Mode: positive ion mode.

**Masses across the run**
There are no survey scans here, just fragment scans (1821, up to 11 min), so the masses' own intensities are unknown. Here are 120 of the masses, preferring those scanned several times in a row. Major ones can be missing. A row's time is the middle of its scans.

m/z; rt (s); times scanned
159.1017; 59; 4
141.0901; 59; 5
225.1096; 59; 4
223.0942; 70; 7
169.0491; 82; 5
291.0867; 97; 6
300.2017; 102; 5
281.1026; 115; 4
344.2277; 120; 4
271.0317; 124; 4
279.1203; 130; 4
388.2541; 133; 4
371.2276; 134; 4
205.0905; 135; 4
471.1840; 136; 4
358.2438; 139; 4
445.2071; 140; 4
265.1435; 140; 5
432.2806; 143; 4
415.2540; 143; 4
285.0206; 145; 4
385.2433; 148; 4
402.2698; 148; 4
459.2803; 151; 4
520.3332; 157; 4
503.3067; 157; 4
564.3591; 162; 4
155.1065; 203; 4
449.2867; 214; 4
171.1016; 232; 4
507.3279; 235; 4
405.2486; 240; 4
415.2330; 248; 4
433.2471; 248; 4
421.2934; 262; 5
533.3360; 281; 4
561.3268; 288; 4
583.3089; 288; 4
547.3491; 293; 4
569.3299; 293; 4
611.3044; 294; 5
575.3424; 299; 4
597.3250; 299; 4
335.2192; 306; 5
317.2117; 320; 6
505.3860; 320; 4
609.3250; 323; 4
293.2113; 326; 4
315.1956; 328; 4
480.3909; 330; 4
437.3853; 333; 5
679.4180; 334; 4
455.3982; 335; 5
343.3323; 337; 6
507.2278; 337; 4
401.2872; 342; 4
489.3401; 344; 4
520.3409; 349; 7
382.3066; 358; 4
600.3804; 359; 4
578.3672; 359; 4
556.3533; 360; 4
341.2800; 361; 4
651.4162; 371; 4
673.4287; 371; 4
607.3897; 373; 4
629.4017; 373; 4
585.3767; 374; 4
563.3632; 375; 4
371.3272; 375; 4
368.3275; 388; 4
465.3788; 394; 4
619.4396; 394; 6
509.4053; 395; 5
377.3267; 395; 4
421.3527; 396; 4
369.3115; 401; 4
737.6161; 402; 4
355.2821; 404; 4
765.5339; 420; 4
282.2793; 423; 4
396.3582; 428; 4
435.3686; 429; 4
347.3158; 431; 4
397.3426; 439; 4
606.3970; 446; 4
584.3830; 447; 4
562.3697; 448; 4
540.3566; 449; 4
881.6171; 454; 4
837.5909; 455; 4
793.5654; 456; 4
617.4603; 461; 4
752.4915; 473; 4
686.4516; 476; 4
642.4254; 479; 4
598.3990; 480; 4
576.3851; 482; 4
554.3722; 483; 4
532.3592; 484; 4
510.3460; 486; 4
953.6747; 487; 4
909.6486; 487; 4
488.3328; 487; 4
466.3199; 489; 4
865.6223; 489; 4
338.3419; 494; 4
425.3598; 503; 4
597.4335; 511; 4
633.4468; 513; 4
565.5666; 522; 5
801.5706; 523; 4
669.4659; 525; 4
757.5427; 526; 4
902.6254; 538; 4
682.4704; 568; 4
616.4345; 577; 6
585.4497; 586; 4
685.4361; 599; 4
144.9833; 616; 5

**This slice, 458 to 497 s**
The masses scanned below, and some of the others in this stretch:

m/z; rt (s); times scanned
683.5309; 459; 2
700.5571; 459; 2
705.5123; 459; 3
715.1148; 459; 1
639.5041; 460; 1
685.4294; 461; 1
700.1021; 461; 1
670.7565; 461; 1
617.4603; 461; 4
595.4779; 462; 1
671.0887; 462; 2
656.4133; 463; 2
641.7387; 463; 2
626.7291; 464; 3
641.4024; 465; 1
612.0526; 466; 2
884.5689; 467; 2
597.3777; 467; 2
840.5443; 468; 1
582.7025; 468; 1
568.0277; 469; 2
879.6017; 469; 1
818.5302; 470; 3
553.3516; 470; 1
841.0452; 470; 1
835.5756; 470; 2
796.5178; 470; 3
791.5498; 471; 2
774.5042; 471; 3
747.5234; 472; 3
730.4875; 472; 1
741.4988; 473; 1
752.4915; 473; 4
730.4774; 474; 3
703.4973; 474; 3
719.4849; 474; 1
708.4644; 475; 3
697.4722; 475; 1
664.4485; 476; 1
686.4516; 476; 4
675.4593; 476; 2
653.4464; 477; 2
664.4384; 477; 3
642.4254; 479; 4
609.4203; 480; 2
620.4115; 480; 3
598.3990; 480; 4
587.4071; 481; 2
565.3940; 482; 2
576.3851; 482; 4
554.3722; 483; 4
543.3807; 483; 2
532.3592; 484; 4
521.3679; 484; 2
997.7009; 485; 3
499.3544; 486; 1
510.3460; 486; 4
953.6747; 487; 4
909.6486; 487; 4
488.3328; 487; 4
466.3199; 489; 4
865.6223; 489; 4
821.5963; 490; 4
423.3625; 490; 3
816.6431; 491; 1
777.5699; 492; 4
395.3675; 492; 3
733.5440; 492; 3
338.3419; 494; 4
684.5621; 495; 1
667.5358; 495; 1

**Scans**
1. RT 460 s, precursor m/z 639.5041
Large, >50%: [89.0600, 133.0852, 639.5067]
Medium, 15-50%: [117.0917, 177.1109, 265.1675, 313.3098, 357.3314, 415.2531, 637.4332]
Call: Tentative composition C34H71O10+. A better scan would help confirm this. (p = 0.78).
Candidates for C34H70O10 [M+H]+, with the chance of each: CCCCCCCCCCCCCCCCOCCOCCOCCOCCOCCOCCOCCOCCOCCO 0.15 | CC(C)(C)OCCCCCCCCCCCCCCOCCOCCOCCOCCOCCOCCOCCOCCO 0.04 | none of these 0.81
Assigned peaks: 117.0917 C6H13O2+ | 313.3098 C20H41O2+ | 415.2531 C18H39O10+ | 639.5067 precursor

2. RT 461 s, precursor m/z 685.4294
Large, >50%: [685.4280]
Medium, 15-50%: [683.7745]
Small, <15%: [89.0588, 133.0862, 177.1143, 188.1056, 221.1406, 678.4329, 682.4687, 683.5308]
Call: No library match. Formula: undetermined. Fragments with one fitting formula: 89.0588 C4H9O2+. Commonly read as 89.0588 (polyethylene glycol unit), though other structures fit.

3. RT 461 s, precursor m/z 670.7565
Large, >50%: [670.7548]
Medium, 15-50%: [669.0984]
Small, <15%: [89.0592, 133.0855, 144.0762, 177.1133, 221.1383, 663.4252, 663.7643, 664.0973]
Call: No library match. Formula: undetermined. Fragments with one fitting formula: 144.0762 C5H10N3O2+, 89.0592 C4H9O2+. Commonly read as 89.0592 (polyethylene glycol unit), though other structures fit.

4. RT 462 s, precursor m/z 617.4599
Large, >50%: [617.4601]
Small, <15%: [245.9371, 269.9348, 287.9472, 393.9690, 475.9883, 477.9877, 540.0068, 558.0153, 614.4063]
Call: Tentative composition C32H66NaO9+. This ion alone may not settle the call.

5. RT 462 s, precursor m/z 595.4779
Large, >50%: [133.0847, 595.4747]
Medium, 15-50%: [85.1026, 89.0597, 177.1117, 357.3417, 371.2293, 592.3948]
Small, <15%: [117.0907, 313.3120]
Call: Tentative composition C32H67O9+. A better scan would help confirm this.

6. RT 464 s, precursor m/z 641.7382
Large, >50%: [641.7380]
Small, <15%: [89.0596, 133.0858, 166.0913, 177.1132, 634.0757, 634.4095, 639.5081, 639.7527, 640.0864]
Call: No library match. Formula: undetermined. Fragments with one fitting formula: 89.0596 C4H9O2+. Commonly read as 89.0596 (polyethylene glycol unit), though other structures fit.

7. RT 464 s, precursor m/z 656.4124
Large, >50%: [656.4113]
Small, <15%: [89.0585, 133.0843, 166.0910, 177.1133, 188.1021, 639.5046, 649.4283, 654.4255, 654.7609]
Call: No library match. Formula: undetermined.

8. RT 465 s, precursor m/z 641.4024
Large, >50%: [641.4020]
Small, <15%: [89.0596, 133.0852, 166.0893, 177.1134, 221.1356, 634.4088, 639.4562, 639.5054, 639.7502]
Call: Tentative composition C36H58NaO8+. A better scan would help confirm this.

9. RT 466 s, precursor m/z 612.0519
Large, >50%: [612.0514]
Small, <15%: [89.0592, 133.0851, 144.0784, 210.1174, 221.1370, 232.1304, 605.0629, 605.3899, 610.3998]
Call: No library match. Formula: undetermined. Fragments with one fitting formula: 89.0592 C4H9O2+. Commonly read as 89.0592 (polyethylene glycol unit), though other structures fit.

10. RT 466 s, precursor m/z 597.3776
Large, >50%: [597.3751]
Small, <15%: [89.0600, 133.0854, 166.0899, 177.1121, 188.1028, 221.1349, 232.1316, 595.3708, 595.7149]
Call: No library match. Formula: undetermined. Fragments with one fitting formula: 89.0600 C4H9O2+. Commonly read as 89.0600 (polyethylene glycol unit), though other structures fit.

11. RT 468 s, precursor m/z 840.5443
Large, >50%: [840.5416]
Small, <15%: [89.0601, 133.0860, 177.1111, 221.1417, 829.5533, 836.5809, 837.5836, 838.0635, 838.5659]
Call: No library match. Formula: undetermined. Fragments with one fitting formula: 89.0601 C4H9O2+. Commonly read as 89.0601 (polyethylene glycol unit), though other structures fit.

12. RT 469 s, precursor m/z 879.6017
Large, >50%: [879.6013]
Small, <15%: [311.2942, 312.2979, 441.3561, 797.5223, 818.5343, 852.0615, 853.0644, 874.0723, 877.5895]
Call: Tentative composition C44H88NaO15+. This ion alone may not settle the call.

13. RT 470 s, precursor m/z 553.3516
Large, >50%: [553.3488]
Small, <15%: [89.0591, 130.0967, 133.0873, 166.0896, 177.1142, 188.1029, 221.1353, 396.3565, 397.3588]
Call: Tentative composition C32H50NaO6+. A better scan would help confirm this.

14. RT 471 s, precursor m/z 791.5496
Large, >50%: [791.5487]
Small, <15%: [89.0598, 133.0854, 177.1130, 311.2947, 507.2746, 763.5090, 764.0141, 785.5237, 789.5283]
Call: Tentative composition C40H80NaO13+.

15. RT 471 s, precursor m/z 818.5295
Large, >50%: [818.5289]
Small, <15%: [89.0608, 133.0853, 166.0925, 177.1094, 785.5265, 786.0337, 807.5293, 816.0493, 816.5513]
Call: Tentative composition C46H77NO9P+. A better scan would help confirm this.

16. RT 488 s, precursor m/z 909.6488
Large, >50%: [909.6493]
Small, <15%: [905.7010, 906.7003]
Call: Tentative composition C46H94NaO15+. This ion alone may not settle the call.

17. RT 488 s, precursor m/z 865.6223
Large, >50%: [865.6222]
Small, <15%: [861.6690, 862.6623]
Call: Tentative composition C44H90NaO14+. This ion alone may not settle the call.

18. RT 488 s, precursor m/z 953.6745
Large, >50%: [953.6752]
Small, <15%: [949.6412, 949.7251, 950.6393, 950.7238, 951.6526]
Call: The ion is C48H98NaO16+. This ion alone may not settle the call.

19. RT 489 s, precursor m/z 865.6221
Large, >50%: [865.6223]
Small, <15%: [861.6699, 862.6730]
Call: Tentative composition C44H90NaO14+. This ion alone may not settle the call.

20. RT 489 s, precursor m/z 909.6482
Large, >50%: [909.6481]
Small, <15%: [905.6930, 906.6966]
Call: Tentative composition C46H94NaO15+. This ion alone may not settle the call.

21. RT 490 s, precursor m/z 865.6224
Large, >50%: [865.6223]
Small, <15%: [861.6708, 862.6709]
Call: Tentative composition C44H90NaO14+. This ion alone may not settle the call.

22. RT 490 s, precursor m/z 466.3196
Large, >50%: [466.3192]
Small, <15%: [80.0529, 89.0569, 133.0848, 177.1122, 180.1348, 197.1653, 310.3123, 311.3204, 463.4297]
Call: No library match. Formula: undetermined.

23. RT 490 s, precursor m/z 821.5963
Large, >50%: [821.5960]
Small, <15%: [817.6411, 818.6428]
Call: Tentative composition C42H86NaO13+. This ion alone may not settle the call.

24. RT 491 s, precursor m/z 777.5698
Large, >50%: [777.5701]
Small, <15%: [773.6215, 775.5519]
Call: Tentative composition C40H82NaO12+. This ion alone may not settle the call.

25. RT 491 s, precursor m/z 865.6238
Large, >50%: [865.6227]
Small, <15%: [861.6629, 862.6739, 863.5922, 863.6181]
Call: Tentative composition C44H90NaO14+. This ion alone may not settle the call.

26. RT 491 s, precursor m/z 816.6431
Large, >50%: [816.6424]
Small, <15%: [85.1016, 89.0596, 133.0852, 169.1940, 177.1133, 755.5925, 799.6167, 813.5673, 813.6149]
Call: Tentative composition C42H90NO13+. A better scan would help confirm this.

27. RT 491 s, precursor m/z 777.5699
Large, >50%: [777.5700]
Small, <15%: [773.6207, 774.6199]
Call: Tentative composition C40H82NaO12+. This ion alone may not settle the call.

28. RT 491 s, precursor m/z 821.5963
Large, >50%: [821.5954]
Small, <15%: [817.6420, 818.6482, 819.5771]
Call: Tentative composition C42H86NaO13+. This ion alone may not settle the call.

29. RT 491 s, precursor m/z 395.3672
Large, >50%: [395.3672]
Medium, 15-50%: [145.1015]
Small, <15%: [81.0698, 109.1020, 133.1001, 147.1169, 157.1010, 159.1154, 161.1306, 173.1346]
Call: Tentative composition C29H47+. (p = 0.88).
Candidates, with the chance of each: Ikshusterol, CCC(CCC(C)C1CCC2C3C(O)C=C4CC(O)CCC4(C)C3CCC12C)C(C)C as [M+H-2H2O]+ 0.19 | Stigmast-4-ene-3,6-diol, CCC(CCC(C)C1CCC2C3CC(O)C4=CC(O)CCC4(C)C3CCC12C)C(C)C as [M+H-2H2O]+ 0.04 | CCC(CCC(C)C1CCC2C3C=CC4=CC=CCC4(C)C3CCC12C)C(C)C as [M+H]+ 0.04 | none of these 0.73
Assigned peaks: 81.0698 C6H9+ | 109.1020 C8H13+ | 145.1015 C11H13+ | 147.1169 C11H15+ | 157.1010 C12H13+ | 395.3672 precursor

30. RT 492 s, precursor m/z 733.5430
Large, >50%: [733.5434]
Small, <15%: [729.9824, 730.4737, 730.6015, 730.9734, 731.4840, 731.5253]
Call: Tentative composition C38H78NaO11+. This ion alone may not settle the call.

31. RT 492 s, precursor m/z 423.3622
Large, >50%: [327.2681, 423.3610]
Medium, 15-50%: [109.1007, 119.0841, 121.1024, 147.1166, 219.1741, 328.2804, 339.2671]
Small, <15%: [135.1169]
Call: Likely formula C30H46O ([M+H]+, ion C30H47O+). (p = 0.81).
Assigned peaks: 109.1007 C8H13+ | 135.1169 C10H15+ | 147.1166 C11H15+ | 219.1741 C15H23O+ | 327.2681 C23H35O+ | 339.2671 C24H35O+ | 423.3610 precursor

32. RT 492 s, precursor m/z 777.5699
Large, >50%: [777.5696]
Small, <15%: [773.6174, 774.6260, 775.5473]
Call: Tentative composition C40H82NaO12+. This ion alone may not settle the call.

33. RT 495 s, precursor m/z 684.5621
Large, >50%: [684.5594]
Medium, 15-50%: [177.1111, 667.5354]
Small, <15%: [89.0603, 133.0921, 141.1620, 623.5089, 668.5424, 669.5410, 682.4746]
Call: The ion is C36H78NO10+. A better scan would help confirm this.

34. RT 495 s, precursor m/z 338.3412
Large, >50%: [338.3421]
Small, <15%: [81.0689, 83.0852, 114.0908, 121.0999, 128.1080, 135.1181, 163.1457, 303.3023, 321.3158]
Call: Tentatively the lipid FA 22:1 amide (C22H43NO, [M+H]+).

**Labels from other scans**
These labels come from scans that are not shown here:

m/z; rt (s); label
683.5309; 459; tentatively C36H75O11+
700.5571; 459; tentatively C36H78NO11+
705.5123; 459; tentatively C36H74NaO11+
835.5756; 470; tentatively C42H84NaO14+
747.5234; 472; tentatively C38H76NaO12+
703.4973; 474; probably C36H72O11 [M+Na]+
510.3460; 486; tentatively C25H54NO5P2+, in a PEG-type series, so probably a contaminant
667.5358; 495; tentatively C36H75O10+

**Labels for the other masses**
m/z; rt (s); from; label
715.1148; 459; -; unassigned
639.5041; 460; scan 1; tentatively C34H71O10+
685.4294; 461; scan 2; unassigned
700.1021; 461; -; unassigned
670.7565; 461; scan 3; unassigned
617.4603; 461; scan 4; tentatively C32H66NaO9+
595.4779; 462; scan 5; tentatively C32H67O9+
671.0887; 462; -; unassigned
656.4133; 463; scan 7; unassigned
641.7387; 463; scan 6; unassigned
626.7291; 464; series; probably a PEG-type polymer or detergent, one of a series 44.026 Da apart in neutral mass
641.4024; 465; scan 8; tentatively C36H58NaO8+, in a PEG-type series, so probably a contaminant
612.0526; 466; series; probably a PEG-type polymer or detergent, one of a series 44.026 Da apart in neutral mass
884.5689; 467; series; probably a PEG-type polymer or detergent, one of a series 44.026 Da apart in neutral mass
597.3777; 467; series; probably a PEG-type polymer or detergent, one of a series 44.026 Da apart in neutral mass
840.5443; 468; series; probably a PEG-type polymer or detergent, one of a series 44.026 Da apart in neutral mass
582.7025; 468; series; probably a PEG-type polymer or detergent, one of a series 44.026 Da apart in neutral mass
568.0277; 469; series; probably a PEG-type polymer or detergent, one of a series 44.026 Da apart in neutral mass
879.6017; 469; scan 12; tentatively C44H88NaO15+
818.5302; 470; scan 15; tentatively C46H77NO9P+, in a PEG-type series, so probably a contaminant
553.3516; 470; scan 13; tentatively C32H50NaO6+, in a PEG-type series, so probably a contaminant
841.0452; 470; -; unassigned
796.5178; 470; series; probably a PEG-type polymer or detergent, one of a series 44.026 Da apart in neutral mass
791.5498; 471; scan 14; tentatively C40H80NaO13+
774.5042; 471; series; probably a PEG-type polymer or detergent, one of a series 44.026 Da apart in neutral mass
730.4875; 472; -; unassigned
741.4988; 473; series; probably a PEG-type polymer or detergent, one of a series 44.026 Da apart in neutral mass
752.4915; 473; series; probably a PEG-type polymer or detergent, one of a series 44.026 Da apart in neutral mass
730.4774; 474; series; probably a PEG-type polymer or detergent, one of a series 44.026 Da apart in neutral mass
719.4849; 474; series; probably a PEG-type polymer or detergent, one of a series 44.026 Da apart in neutral mass
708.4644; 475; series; probably a PEG-type polymer or detergent, one of a series 44.026 Da apart in neutral mass
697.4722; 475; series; probably a PEG-type polymer or detergent, one of a series 44.026 Da apart in neutral mass
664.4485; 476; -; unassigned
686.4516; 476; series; probably a PEG-type polymer or detergent, one of a series 44.026 Da apart in neutral mass
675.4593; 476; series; probably a PEG-type polymer or detergent, one of a series 44.026 Da apart in neutral mass
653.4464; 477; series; probably a PEG-type polymer or detergent, one of a series 44.026 Da apart in neutral mass
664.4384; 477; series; probably a PEG-type polymer or detergent, one of a series 44.026 Da apart in neutral mass
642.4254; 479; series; probably a PEG-type polymer or detergent, one of a series 44.026 Da apart in neutral mass
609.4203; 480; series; probably a PEG-type polymer or detergent, one of a series 44.026 Da apart in neutral mass
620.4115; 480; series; probably a PEG-type polymer or detergent, one of a series 44.026 Da apart in neutral mass
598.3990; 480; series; probably a PEG-type polymer or detergent, one of a series 44.026 Da apart in neutral mass
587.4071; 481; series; probably a PEG-type polymer or detergent, one of a series 44.026 Da apart in neutral mass
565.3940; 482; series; probably a PEG-type polymer or detergent, one of a series 44.026 Da apart in neutral mass
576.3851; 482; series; probably a PEG-type polymer or detergent, one of a series 44.026 Da apart in neutral mass
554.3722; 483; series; probably a PEG-type polymer or detergent, one of a series 44.026 Da apart in neutral mass
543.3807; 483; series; probably a PEG-type polymer or detergent, one of a series 44.026 Da apart in neutral mass
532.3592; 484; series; probably a PEG-type polymer or detergent, one of a series 44.026 Da apart in neutral mass
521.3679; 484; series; probably a PEG-type polymer or detergent, one of a series 44.026 Da apart in neutral mass
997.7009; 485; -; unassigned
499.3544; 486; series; probably a PEG-type polymer or detergent, one of a series 44.026 Da apart in neutral mass
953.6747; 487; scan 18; probably C48H98NaO16+
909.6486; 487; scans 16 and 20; tentatively C46H94NaO15+
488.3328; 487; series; probably a PEG-type polymer or detergent, one of a series 44.026 Da apart in neutral mass
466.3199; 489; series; probably a PEG-type polymer or detergent, one of a series 44.026 Da apart in neutral mass
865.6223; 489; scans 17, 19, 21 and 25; tentatively C44H90NaO14+
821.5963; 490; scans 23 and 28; tentatively C42H86NaO13+
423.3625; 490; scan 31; probably C30H46O [M+H]+
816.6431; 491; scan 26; tentatively C42H90NO13+
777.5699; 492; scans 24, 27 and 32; tentatively C40H82NaO12+
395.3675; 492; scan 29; tentatively C29H47+
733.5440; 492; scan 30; tentatively C38H78NaO11+
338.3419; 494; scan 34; tentatively FA 22:1 amide, C22H43NO [M+H]+, usually a lab contaminant
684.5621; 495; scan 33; probably C36H78NO10+